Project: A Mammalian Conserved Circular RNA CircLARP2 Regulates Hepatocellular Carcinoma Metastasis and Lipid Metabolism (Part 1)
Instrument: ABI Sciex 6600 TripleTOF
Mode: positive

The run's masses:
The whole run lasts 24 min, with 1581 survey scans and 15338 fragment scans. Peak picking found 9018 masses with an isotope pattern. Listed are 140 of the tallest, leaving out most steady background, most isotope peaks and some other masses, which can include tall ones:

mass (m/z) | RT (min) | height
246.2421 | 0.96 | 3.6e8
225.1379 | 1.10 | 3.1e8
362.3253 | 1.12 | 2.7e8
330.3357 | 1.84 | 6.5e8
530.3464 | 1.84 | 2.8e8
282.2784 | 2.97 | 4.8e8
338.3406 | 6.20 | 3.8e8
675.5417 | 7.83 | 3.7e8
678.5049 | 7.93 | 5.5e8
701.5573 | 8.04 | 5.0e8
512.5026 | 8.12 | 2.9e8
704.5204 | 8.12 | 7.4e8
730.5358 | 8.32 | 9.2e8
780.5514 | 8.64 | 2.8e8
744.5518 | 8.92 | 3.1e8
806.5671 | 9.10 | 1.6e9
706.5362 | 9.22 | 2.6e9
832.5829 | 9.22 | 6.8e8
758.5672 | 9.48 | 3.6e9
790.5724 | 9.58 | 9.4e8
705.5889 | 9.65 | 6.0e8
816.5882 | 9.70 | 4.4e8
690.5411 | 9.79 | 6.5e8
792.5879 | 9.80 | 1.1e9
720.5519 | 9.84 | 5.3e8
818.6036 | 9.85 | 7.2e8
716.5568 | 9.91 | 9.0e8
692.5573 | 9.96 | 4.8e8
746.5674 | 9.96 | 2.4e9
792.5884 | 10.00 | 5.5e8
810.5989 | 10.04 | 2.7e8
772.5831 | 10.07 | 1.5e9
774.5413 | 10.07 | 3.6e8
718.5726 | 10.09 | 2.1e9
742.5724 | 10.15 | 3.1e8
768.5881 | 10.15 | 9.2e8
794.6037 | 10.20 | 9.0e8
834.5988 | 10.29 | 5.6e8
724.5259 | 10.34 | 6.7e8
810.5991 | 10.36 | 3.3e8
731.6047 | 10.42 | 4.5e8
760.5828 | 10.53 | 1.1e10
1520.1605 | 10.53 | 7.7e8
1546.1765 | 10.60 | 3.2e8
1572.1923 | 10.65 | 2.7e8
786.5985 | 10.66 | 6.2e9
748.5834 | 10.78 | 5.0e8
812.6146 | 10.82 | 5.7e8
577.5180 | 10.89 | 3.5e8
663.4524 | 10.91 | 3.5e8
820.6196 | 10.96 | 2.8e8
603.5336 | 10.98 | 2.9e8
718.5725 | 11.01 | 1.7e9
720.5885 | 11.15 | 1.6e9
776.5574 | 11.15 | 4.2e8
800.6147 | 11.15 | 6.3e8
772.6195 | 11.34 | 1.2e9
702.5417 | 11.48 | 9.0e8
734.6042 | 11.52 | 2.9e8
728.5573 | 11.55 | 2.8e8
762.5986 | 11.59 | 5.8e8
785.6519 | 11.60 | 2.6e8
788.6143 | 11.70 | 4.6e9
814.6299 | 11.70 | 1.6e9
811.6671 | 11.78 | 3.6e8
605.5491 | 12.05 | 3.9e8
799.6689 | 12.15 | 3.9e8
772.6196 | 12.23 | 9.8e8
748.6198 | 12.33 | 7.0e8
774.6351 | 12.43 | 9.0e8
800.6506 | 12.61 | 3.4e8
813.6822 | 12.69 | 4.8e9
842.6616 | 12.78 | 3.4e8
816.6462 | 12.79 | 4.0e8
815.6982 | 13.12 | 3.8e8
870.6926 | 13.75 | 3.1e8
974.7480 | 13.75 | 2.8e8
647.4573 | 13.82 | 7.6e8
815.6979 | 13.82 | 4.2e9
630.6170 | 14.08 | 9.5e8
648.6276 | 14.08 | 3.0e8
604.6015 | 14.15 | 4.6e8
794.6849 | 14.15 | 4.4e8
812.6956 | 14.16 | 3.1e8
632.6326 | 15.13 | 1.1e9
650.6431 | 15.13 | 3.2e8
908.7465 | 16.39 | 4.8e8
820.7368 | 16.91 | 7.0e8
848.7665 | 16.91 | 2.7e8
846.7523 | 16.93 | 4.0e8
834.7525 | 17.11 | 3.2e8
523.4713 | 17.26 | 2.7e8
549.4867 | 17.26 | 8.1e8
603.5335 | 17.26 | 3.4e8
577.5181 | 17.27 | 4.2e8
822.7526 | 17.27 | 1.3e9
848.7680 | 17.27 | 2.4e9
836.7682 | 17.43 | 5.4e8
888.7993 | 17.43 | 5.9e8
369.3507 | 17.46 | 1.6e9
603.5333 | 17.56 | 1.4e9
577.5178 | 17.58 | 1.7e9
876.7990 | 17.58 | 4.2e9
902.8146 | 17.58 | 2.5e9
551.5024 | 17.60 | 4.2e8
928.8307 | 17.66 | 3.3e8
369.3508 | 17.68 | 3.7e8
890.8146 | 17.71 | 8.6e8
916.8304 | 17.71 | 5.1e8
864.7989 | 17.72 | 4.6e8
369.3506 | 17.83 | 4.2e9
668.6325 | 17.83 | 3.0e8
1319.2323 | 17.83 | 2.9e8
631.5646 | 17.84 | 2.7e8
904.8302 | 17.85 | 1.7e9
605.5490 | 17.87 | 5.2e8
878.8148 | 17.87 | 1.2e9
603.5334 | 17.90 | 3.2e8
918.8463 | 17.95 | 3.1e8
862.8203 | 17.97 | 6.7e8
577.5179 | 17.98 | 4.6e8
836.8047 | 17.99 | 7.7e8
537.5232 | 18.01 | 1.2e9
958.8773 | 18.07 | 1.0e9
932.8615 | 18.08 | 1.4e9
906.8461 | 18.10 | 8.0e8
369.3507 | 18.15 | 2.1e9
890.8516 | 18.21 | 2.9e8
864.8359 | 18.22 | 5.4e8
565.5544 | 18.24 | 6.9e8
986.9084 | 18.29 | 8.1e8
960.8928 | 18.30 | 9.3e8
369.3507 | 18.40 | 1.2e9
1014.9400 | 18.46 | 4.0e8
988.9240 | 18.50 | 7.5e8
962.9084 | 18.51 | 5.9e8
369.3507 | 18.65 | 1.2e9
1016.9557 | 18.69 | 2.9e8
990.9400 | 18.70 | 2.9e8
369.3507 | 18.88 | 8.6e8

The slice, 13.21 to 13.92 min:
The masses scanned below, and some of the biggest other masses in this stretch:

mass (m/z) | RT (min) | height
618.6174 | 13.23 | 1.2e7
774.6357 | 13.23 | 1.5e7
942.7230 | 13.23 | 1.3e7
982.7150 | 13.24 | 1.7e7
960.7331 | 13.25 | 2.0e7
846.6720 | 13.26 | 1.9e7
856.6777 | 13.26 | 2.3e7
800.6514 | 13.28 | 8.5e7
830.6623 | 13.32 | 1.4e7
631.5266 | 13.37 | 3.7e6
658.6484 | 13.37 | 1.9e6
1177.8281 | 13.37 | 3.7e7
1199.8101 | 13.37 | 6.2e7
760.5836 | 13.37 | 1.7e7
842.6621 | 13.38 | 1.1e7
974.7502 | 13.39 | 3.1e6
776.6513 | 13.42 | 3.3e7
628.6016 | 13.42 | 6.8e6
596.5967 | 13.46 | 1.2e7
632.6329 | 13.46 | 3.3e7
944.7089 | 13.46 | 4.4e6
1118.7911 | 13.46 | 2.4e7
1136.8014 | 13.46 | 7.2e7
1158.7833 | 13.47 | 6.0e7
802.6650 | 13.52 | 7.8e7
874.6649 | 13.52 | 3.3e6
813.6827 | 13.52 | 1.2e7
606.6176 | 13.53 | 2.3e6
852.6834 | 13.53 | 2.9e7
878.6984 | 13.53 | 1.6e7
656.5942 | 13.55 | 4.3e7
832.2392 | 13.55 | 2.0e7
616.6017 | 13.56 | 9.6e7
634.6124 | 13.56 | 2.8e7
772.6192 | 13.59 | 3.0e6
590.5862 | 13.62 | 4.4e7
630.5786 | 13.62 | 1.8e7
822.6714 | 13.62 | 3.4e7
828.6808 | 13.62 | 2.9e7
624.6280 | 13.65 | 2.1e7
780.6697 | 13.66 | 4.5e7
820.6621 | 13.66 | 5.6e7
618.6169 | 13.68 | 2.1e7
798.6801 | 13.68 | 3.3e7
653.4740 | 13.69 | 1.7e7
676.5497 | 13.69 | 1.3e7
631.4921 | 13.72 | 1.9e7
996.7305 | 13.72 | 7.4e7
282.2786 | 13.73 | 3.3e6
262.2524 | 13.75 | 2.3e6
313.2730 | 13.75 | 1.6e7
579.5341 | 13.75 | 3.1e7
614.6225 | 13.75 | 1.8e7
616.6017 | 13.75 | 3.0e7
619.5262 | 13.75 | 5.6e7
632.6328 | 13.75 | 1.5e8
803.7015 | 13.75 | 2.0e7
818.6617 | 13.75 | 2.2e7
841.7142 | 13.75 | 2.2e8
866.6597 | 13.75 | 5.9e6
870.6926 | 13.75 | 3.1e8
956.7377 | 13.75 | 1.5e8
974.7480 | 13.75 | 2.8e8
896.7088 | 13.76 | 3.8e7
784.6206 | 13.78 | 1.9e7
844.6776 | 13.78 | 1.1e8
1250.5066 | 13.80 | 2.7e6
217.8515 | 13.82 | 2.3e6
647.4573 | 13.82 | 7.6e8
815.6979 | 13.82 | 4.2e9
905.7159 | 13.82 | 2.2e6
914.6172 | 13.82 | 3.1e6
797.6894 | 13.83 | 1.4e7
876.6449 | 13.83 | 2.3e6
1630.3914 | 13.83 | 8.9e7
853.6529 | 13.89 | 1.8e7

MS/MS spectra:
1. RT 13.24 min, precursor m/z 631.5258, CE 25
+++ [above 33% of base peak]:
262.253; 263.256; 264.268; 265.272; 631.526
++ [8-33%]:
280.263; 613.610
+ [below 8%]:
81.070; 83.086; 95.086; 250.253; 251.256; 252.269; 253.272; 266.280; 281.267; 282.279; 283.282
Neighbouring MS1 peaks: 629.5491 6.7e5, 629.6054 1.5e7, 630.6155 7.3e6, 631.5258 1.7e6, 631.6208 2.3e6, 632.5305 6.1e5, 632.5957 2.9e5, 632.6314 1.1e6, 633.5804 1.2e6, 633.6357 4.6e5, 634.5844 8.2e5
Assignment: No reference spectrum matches. No confident formula. Small ions: 95.086 C7H11+, 83.086 C6H11+, 81.070 C6H9+. The spectrum may be mixed.

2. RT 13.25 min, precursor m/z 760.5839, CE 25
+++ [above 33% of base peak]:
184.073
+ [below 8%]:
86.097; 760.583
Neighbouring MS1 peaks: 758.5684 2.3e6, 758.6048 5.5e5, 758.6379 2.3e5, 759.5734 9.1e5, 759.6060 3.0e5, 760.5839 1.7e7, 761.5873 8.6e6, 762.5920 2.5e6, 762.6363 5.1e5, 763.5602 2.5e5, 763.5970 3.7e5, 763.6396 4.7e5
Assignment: Ion C42H83NO8P+, likely [M+H]+ of C42H82NO8P; structure open. Estimated probability 0.94. Likely class: Glycerophospholipids.
Assigned peaks:
  184.073 = C5H15NO4P+
  760.583 = C42H83NO8P+ precursor

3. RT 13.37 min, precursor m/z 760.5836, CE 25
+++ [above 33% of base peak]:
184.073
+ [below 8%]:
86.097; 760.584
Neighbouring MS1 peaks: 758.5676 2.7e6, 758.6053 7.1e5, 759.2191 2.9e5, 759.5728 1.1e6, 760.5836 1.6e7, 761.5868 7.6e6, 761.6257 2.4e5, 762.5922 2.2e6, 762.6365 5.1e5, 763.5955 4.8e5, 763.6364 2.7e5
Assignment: Ion C42H83NO8P+, likely [M+H]+ of C42H82NO8P; structure open. Estimated probability 0.94. Likely class: Glycerophospholipids.
Assigned peaks:
  184.073 = C5H15NO4P+
  760.584 = C42H83NO8P+ precursor

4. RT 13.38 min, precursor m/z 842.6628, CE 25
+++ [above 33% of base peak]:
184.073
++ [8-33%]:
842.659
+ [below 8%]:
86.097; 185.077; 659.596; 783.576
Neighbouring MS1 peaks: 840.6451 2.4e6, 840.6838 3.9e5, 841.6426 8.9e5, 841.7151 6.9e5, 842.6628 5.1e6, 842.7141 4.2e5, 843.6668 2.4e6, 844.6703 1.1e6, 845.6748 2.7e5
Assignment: Fragments are those of a phosphatidylcholine. Mass fits PC 40:2, C48H92NO8P, as [M+H]+.
Assigned peaks:
  86.097 = C5H12N+
  184.073 = C5H15NO4P+
  842.659 = C48H93NO8P+ precursor

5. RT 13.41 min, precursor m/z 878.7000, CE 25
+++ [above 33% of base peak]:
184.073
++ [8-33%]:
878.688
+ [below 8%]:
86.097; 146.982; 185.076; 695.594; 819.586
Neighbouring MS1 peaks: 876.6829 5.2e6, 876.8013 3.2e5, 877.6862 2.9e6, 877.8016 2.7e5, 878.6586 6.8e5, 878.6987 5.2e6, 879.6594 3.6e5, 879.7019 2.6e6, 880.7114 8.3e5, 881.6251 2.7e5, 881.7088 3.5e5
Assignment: [M+H]+ of PC O-44:5, C52H96NO7P. Estimated probability 0.96.
Assigned peaks:
  86.097 = C5H12N+
  184.073 = C5H15NO4P+
  695.594 = C39H84O7P+

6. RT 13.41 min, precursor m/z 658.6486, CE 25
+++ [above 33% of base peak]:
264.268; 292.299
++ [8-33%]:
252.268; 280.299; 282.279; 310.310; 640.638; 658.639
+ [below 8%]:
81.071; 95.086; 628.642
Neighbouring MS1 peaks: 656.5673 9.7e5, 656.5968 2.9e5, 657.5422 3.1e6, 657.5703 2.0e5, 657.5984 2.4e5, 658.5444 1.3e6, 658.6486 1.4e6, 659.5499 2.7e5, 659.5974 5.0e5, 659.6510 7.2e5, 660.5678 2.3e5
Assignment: Fragments are those of a ceramide. Mass fits Cer 44:2;O2, C44H85NO3, as [M+H-H2O]+. Sum composition; the individual chains are not resolved.
Assigned peaks:
  252.268 = C17H34N+
  264.268 = C18H34N+
  280.299 = C19H38N+
  282.279 = C18H36NO+
  292.299 = C20H38N+
  310.310 = C20H40NO+

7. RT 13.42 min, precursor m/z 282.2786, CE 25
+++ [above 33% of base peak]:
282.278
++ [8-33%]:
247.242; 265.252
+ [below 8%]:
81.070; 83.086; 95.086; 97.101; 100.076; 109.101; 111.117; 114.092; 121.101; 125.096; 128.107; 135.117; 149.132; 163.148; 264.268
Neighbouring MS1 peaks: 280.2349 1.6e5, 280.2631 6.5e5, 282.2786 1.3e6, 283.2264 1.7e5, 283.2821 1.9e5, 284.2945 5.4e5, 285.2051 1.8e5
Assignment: Ion formula C18H36NO+; adduct and structure open. Estimated probability 0.99. Likely class: Fatty Acyls. May be an in-source fragment.
Assigned peaks:
  81.070 = C6H9+
  83.086 = C6H11+
  95.086 = C7H11+
  97.101 = C7H13+
  100.076 = C5H10NO+
  109.101 = C8H13+
  111.117 = C8H15+
  114.092 = C6H12NO+
  121.101 = C9H13+
  125.096 = C8H13O+
  128.107 = C7H14NO+
  135.117 = C10H15+
  149.132 = C11H17+
  247.242 = C18H31+
  264.268 = C18H34N+
  282.278 = C18H36NO+ precursor

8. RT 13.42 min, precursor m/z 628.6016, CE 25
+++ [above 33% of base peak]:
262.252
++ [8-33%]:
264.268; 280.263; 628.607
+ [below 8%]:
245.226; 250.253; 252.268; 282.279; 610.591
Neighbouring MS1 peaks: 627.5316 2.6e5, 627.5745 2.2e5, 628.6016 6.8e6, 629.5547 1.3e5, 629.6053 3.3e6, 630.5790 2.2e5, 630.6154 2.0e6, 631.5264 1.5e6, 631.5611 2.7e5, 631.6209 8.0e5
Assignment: Ion formula C42H78NO2+; adduct and structure open. Estimated probability 1.00.
Assigned peaks:
  250.253 = C17H32N+
  262.252 = C18H32N+
  264.268 = C18H34N+
  280.263 = C18H34NO+
  610.591 = C42H76NO+
  628.607 = C42H78NO2+ precursor

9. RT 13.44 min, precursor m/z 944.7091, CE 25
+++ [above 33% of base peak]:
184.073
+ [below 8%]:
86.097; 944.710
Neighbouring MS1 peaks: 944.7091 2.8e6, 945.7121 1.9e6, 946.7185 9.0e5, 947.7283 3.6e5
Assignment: Ion C56H99NO8P+, likely [M+H]+ of C56H98NO8P; structure open. Estimated probability 0.90. Likely class: Glycerophospholipids.
Assigned peaks:
  86.097 = C5H12N+
  184.073 = C5H15NO4P+
  944.710 = C56H99NO8P+ precursor

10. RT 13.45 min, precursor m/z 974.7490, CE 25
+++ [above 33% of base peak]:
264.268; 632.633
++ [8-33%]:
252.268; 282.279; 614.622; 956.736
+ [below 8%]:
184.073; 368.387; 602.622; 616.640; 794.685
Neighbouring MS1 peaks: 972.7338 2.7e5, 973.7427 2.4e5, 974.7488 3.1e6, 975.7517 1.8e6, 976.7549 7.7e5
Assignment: [M+H]+ of Hex2Cer 18:1;O2/24:0, C54H103NO13; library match, given at the level the spectrum supports. Compound class: dihexosylceramide.
Assigned peaks:
  252.268 = C17H34N+
  264.268 = C18H34N+
  282.279 = C18H36NO+
  602.622 = C41H80NO+
  614.622 = C42H80NO+
  632.633 = C42H82NO2+
  794.685 = C48H92NO7+

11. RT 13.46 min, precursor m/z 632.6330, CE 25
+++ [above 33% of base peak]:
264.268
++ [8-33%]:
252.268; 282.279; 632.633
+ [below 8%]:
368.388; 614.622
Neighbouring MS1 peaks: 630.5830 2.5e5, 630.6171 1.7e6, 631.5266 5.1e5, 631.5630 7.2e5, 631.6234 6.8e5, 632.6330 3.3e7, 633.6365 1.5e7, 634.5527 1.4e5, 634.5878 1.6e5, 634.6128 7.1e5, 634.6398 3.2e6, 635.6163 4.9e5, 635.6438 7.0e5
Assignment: Ion formula C42H82NO2+; adduct and structure open. Estimated probability 1.00. Likely class: Sphingolipids.
Assigned peaks:
  252.268 = C17H34N+
  264.268 = C18H34N+
  282.279 = C18H36NO+
  632.633 = C42H82NO2+ precursor

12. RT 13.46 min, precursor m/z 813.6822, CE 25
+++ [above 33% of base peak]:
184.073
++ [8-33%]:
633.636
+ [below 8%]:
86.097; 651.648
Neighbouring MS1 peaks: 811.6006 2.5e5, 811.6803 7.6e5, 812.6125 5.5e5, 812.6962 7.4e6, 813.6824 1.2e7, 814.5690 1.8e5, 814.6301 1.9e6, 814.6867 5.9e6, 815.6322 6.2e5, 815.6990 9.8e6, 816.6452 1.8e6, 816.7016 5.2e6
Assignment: Fragments are those of a sphingomyelin. Mass fits SM 42:2;O2, C47H93N2O6P, as [M+H]+. Only the total of carbons and double bonds is known.
Assigned peaks:
  184.073 = C5H15NO4P+

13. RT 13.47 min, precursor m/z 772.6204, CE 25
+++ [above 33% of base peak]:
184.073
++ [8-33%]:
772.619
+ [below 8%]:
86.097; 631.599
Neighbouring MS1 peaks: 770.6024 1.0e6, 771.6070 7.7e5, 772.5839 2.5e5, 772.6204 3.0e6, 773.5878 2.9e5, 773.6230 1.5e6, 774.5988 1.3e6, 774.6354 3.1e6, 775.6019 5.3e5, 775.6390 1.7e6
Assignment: Level 3: PC O-36:2 | C44H86NO7P | [M+H]+.
Assigned peaks:
  184.073 = C5H15NO4P+
  772.619 = C44H87NO7P+ precursor

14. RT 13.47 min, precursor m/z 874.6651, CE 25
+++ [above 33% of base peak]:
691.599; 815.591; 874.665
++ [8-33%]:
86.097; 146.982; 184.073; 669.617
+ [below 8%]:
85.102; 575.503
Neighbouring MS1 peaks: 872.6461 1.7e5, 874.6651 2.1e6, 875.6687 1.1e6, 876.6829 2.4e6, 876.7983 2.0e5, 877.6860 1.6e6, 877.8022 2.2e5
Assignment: Probably PC O-42:4, C50H94NO7P, as [M+Na]+. Another ion of the same compound would help confirm this. Estimated probability 0.82.
Assigned peaks:
  85.102 = C6H13+
  86.097 = C5H12N+
  146.982 = C2H5NaO4P+
  815.591 = C47H85NaO7P+
  874.665 = C50H94NNaO7P+ precursor

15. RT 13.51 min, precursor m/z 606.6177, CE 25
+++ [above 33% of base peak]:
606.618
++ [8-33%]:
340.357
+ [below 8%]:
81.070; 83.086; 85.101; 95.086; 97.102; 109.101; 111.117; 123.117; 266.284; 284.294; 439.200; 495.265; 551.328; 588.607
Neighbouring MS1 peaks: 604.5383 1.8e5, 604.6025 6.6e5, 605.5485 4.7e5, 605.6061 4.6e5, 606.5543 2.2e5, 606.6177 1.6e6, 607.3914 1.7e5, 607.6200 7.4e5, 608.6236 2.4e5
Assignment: Ion formula C40H80NO2+; adduct and structure open. Estimated probability 0.99. Likely class: Sphingolipids.
Assigned peaks:
  81.070 = C6H9+
  83.086 = C6H11+
  85.101 = C6H13+
  95.086 = C7H11+
  97.102 = C7H13+
  109.101 = C8H13+
  111.117 = C8H15+
  123.117 = C9H15+
  266.284 = C18H36N+
  284.294 = C18H38NO+
  340.357 = C22H46NO+
  588.607 = C40H78NO+
  606.618 = C40H80NO2+ precursor

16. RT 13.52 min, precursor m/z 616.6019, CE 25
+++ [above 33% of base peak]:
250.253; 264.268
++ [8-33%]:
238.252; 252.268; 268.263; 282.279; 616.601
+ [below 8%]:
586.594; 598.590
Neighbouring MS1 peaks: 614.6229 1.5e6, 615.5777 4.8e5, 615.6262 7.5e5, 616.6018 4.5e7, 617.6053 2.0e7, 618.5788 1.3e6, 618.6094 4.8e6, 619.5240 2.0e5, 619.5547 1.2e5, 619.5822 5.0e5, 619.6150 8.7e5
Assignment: Ion formula C41H78NO2+; adduct and structure open. Estimated probability 0.99. Likely class: Sphingolipids.
Assigned peaks:
  238.252 = C16H32N+
  250.253 = C17H32N+
  252.268 = C17H34N+
  264.268 = C18H34N+
  268.263 = C17H34NO+
  282.279 = C18H36NO+
  616.601 = C41H78NO2+ precursor

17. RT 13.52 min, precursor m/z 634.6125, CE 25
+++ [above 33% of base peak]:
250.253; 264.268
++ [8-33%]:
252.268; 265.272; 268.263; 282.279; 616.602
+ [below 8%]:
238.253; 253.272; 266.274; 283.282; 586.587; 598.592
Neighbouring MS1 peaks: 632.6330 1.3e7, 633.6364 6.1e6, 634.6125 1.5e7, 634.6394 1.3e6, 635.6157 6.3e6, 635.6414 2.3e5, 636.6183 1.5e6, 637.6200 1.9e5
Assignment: Cer 41:2;O2, C41H79NO3, [M+H]+; ceramide by its class-specific fragments.
Assigned peaks:
  238.253 = C16H32N+
  250.253 = C17H32N+
  252.268 = C17H34N+
  264.268 = C18H34N+
  268.263 = C17H34NO+
  282.279 = C18H36NO+
  598.592 = C41H76NO+
  616.602 = C41H78NO2+

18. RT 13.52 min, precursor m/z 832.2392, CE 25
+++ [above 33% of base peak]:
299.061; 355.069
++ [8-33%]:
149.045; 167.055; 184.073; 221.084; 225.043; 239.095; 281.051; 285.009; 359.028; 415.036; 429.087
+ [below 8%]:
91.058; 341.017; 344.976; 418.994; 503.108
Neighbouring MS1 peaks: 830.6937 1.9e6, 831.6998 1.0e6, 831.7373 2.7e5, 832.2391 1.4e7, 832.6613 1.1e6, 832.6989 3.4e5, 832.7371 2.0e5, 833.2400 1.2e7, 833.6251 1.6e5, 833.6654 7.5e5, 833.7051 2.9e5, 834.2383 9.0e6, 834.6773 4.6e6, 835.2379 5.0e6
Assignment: Reads as siloxane background ion. Estimated probability 0.95.

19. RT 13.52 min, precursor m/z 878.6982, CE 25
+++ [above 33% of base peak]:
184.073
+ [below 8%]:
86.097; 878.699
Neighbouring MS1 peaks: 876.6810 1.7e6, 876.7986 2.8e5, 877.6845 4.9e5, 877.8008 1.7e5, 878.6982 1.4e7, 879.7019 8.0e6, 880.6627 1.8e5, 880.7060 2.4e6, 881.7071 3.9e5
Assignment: [M+H]+ of PC O-44:5, C52H96NO7P. Estimated probability 0.98.
Assigned peaks:
  184.073 = C5H15NO4P+
  878.699 = C52H97NO7P+ precursor

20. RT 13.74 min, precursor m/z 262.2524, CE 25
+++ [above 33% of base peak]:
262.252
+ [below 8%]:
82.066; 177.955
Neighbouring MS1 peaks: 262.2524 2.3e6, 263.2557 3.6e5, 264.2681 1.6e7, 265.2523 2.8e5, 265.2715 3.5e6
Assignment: Ion formula C18H32N+; adduct and structure open.

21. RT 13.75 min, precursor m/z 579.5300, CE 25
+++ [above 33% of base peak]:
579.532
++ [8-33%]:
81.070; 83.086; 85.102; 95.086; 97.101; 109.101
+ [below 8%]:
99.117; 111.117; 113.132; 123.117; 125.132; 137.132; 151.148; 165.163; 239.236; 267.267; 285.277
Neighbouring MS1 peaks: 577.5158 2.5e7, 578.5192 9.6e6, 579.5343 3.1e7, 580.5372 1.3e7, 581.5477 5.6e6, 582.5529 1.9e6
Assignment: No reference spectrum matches. No confident formula. Small ions: 165.163 C12H21+, 125.132 C9H17+, 123.117 C9H15+, 111.117 C8H15+, 109.101 C8H13+, 99.117 C7H15+, 97.101 C7H13+, 95.086 C7H11+, 85.102 C6H13+, 83.086 C6H11+, 81.070 C6H9+.

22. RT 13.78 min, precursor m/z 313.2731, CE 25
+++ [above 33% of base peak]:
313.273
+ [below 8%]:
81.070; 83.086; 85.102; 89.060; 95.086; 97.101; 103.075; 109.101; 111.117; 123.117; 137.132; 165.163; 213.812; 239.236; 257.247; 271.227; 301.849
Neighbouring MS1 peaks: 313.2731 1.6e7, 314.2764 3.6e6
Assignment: Probably MG 16:0, C19H38O4, as [M+H-H2O]+. Estimated probability 0.86.
Assigned peaks:
  81.070 = C6H9+
  83.086 = C6H11+
  85.102 = C6H13+
  95.086 = C7H11+
  97.101 = C7H13+
  103.075 = C5H11O2+
  109.101 = C8H13+
  111.117 = C8H15+
  123.117 = C9H15+
  137.132 = C10H17+
  165.163 = C12H21+
  239.236 = C16H31O+
  257.247 = C16H33O2+
  271.227 = C16H31O3+
  313.273 = C19H37O3+ precursor

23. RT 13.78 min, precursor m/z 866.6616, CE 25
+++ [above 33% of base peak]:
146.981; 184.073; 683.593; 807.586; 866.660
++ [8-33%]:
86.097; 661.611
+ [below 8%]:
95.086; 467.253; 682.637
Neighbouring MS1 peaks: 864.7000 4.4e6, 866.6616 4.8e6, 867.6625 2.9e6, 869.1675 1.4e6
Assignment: Probably PC 40:1, C48H94NO8P, as [M+Na]+. Another ion of the same compound would help confirm this. Estimated probability 0.77.
Assigned peaks:
  86.097 = C5H12N+
  146.981 = C2H5NaO4P+
  807.586 = C45H85NaO8P+
  866.660 = C48H94NNaO8P+ precursor

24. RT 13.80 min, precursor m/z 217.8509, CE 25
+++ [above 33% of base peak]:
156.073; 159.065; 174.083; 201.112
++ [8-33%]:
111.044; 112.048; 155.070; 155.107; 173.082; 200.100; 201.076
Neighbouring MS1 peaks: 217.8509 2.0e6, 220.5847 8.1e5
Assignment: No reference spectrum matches. No confident formula.

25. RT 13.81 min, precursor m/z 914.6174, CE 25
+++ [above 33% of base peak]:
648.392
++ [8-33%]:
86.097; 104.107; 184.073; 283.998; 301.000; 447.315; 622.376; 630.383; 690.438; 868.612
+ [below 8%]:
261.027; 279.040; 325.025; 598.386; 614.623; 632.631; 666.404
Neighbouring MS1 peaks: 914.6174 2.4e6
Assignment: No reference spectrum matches. No confident formula. Small ions: 104.107 C5H14NO+, 86.097 C5H12N+.

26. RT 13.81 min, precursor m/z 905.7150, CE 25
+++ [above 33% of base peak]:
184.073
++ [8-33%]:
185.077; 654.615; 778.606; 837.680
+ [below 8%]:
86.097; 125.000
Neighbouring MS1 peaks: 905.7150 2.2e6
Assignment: Probably PC O-46:6, C54H98NO7P, as [M+H]+. What was isolated is the M+1 isotope of that ion. Estimated probability 0.79.

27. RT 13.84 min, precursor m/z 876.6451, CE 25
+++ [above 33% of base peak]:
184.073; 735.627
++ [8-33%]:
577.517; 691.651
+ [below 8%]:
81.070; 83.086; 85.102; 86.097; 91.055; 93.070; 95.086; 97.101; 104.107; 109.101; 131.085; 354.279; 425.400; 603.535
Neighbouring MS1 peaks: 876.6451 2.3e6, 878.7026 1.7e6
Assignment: Ion formula C51H91NO8P+; adduct and structure open.

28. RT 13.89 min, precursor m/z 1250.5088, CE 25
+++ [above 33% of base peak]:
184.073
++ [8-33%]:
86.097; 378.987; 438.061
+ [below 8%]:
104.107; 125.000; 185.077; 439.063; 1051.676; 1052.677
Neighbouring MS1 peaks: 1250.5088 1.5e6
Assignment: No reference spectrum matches. No confident formula. Small ions: 104.107 C5H14NO+, 86.097 C5H12N+.

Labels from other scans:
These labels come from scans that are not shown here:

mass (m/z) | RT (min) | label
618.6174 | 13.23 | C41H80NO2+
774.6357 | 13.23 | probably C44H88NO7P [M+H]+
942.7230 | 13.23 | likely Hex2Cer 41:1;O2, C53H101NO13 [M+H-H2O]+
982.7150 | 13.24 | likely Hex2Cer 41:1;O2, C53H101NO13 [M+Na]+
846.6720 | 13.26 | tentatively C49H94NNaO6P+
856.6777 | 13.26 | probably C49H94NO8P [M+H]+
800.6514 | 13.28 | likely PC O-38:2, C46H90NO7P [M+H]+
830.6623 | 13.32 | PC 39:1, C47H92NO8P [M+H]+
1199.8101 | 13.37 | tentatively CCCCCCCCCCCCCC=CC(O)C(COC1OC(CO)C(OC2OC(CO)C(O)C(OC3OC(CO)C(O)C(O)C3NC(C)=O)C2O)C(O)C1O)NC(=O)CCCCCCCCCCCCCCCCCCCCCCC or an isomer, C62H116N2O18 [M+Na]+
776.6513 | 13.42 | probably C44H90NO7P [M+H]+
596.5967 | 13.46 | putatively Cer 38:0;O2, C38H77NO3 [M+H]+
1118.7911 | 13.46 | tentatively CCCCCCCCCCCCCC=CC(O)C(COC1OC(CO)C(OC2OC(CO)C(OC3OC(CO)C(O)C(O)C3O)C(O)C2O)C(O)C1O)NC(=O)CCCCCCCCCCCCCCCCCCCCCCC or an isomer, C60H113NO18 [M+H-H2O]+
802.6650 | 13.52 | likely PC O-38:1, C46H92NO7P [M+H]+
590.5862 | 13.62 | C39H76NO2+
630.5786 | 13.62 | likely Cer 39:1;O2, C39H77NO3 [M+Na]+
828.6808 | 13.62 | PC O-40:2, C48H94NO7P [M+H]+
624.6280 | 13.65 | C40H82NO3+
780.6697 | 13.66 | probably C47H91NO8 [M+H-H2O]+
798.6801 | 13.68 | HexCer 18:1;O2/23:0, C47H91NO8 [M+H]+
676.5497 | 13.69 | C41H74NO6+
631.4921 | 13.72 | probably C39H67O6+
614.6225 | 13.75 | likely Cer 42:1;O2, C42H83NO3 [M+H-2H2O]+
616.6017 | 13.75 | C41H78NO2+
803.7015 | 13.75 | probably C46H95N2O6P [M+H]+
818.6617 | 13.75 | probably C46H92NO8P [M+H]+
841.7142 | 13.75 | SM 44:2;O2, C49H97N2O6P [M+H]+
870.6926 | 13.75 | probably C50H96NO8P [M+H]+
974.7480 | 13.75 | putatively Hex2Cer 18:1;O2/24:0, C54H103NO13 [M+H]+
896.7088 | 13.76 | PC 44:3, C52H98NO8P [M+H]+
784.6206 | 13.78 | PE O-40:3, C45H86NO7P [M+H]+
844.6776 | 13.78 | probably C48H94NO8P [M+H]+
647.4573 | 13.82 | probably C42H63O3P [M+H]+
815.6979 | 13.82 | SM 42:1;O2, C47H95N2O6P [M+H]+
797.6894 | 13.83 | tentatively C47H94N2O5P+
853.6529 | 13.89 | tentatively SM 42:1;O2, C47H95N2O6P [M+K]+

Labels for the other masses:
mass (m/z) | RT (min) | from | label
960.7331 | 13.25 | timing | probably [M+H]+ of the molecule that gives 982.7150 (likely Hex2Cer 41:1;O2)
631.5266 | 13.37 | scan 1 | unknown
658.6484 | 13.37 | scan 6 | Cer 44:2;O2, C44H85NO3 [M+H-H2O]+
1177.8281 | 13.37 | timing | probably [M+H]+ of the molecule that gives 1199.8101 (C62H116N2O18)
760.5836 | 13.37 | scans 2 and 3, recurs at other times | probably C42H82NO8P [M+H]+ (perhaps background, or a peak's tail)
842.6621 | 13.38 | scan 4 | PC 40:2, C48H92NO8P [M+H]+
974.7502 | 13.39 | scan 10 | putatively Hex2Cer 18:1;O2/24:0, C54H103NO13 [M+H]+
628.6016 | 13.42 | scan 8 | C42H78NO2+
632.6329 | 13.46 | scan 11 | C42H82NO2+
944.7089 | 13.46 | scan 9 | probably C56H98NO8P [M+H]+
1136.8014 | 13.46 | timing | probably [M+H]+ of the molecule that gives 1118.7911 (C60H113NO18)
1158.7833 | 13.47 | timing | probably [M+Na]+ of the molecule that gives 1118.7911 (C60H113NO18)
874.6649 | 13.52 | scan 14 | likely PC O-42:4, C50H94NO7P [M+Na]+
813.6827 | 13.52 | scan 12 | SM 42:2;O2, C47H93N2O6P [M+H]+
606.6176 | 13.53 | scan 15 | C40H80NO2+
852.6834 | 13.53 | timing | probably [M+H]+ of the molecule that gives 874.6649 (likely PC O-42:4)
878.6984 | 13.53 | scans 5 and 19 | PC O-44:5, C52H96NO7P [M+H]+
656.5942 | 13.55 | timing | probably [M+Na]+ of the molecule that gives 634.6124 (Cer 41:2;O2)
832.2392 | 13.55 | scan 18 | probably a siloxane background ion
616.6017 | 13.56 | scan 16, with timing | probably [M+H-H2O]+ of the molecule that gives 634.6124 (Cer 41:2;O2)
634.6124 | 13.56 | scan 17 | Cer 41:2;O2, C41H79NO3 [M+H]+
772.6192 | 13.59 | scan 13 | PC O-36:2, C44H86NO7P [M+H]+
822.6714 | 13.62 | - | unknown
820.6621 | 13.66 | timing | probably [M+Na]+ of the molecule that gives 798.6801 (HexCer 18:1;O2/23:0)
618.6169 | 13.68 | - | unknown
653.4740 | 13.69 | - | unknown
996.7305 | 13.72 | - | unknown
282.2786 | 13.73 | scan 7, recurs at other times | C18H36NO+ (perhaps background, or a peak's tail)
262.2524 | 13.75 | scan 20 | probably C18H32N+
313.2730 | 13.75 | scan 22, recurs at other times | likely MG 16:0, C19H38O4 [M+H-H2O]+ (perhaps background, or a peak's tail)
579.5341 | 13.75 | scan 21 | unknown
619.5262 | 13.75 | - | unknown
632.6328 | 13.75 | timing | probably [M+H-H2O]+ of the molecule that gives 614.6225 (likely Cer 42:1;O2)
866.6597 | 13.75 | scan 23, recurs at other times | likely PC 40:1, C48H94NO8P [M+Na]+ (perhaps background, or a peak's tail)
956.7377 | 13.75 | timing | probably [M+H-H2O]+ of the molecule that gives 974.7480 (putatively Hex2Cer 18:1;O2/24:0)
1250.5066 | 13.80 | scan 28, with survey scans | probably an isotope peak of 1250.0010
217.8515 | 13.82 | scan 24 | unknown
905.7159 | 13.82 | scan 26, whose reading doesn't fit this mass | unknown
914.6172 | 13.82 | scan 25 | unknown
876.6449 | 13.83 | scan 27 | probably C51H91NO8P+
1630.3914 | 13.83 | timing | probably [2M+H]+ of the molecule that gives 815.6979 (SM 42:1;O2)

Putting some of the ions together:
- At 13.24 min, 2 masses probably come from one molecule, likely Hex2Cer 41:1;O2 (C53H101NO13): 982.7150 [M+Na]+ and 960.7331 [M+H]+.
- At 13.37 min, 2 masses probably come from one molecule, tentatively CCCCCCCCCCCCCC=CC(O)C(COC1OC(CO)C(OC2OC(CO)C(O)C(OC3OC(CO)C(O)C(O)C3NC(C)=O)C2O)C(O)C1O)NC(=O)CCCCCCCCCCCCCCCCCCCCCCC or an isomer (C62H116N2O18): 1199.8101 [M+Na]+ and 1177.8281 [M+H]+.
- At 13.46 min, 3 masses probably come from one molecule, tentatively CCCCCCCCCCCCCC=CC(O)C(COC1OC(CO)C(OC2OC(CO)C(OC3OC(CO)C(O)C(O)C3O)C(O)C2O)C(O)C1O)NC(=O)CCCCCCCCCCCCCCCCCCCCCCC or an isomer (C60H113NO18): 1118.7911 [M+H-H2O]+, 1136.8014 [M+H]+ and 1158.7833 [M+Na]+.
- At 13.52 min, 2 masses probably come from one molecule, likely PC O-42:4 (C50H94NO7P): 874.6649 [M+Na]+ and 852.6834 [M+H]+.
- At 13.56 min, 3 masses probably come from one molecule, Cer 41:2;O2 (C41H79NO3): 634.6124 [M+H]+, 656.5942 [M+Na]+ and 616.6017 [M+H-H2O]+.
- At 13.68 min, 2 masses probably come from one molecule, HexCer 18:1;O2/23:0 (C47H91NO8): 798.6801 [M+H]+ and 820.6621 [M+Na]+.
- At 13.75 min, 2 masses probably come from one molecule, putatively Hex2Cer 18:1;O2/24:0 (C54H103NO13): 974.7480 [M+H]+ and 956.7377 [M+H-H2O]+.
- At 13.75 min, 2 masses probably come from one molecule, likely Cer 42:1;O2 (C42H83NO3): 614.6225 [M+H-2H2O]+ and 632.6328 [M+H-H2O]+.
- At 13.82 min, 2 masses probably come from one molecule, SM 42:1;O2 (C47H95N2O6P): 815.6979 [M+H]+ and 1630.3914 [2M+H]+.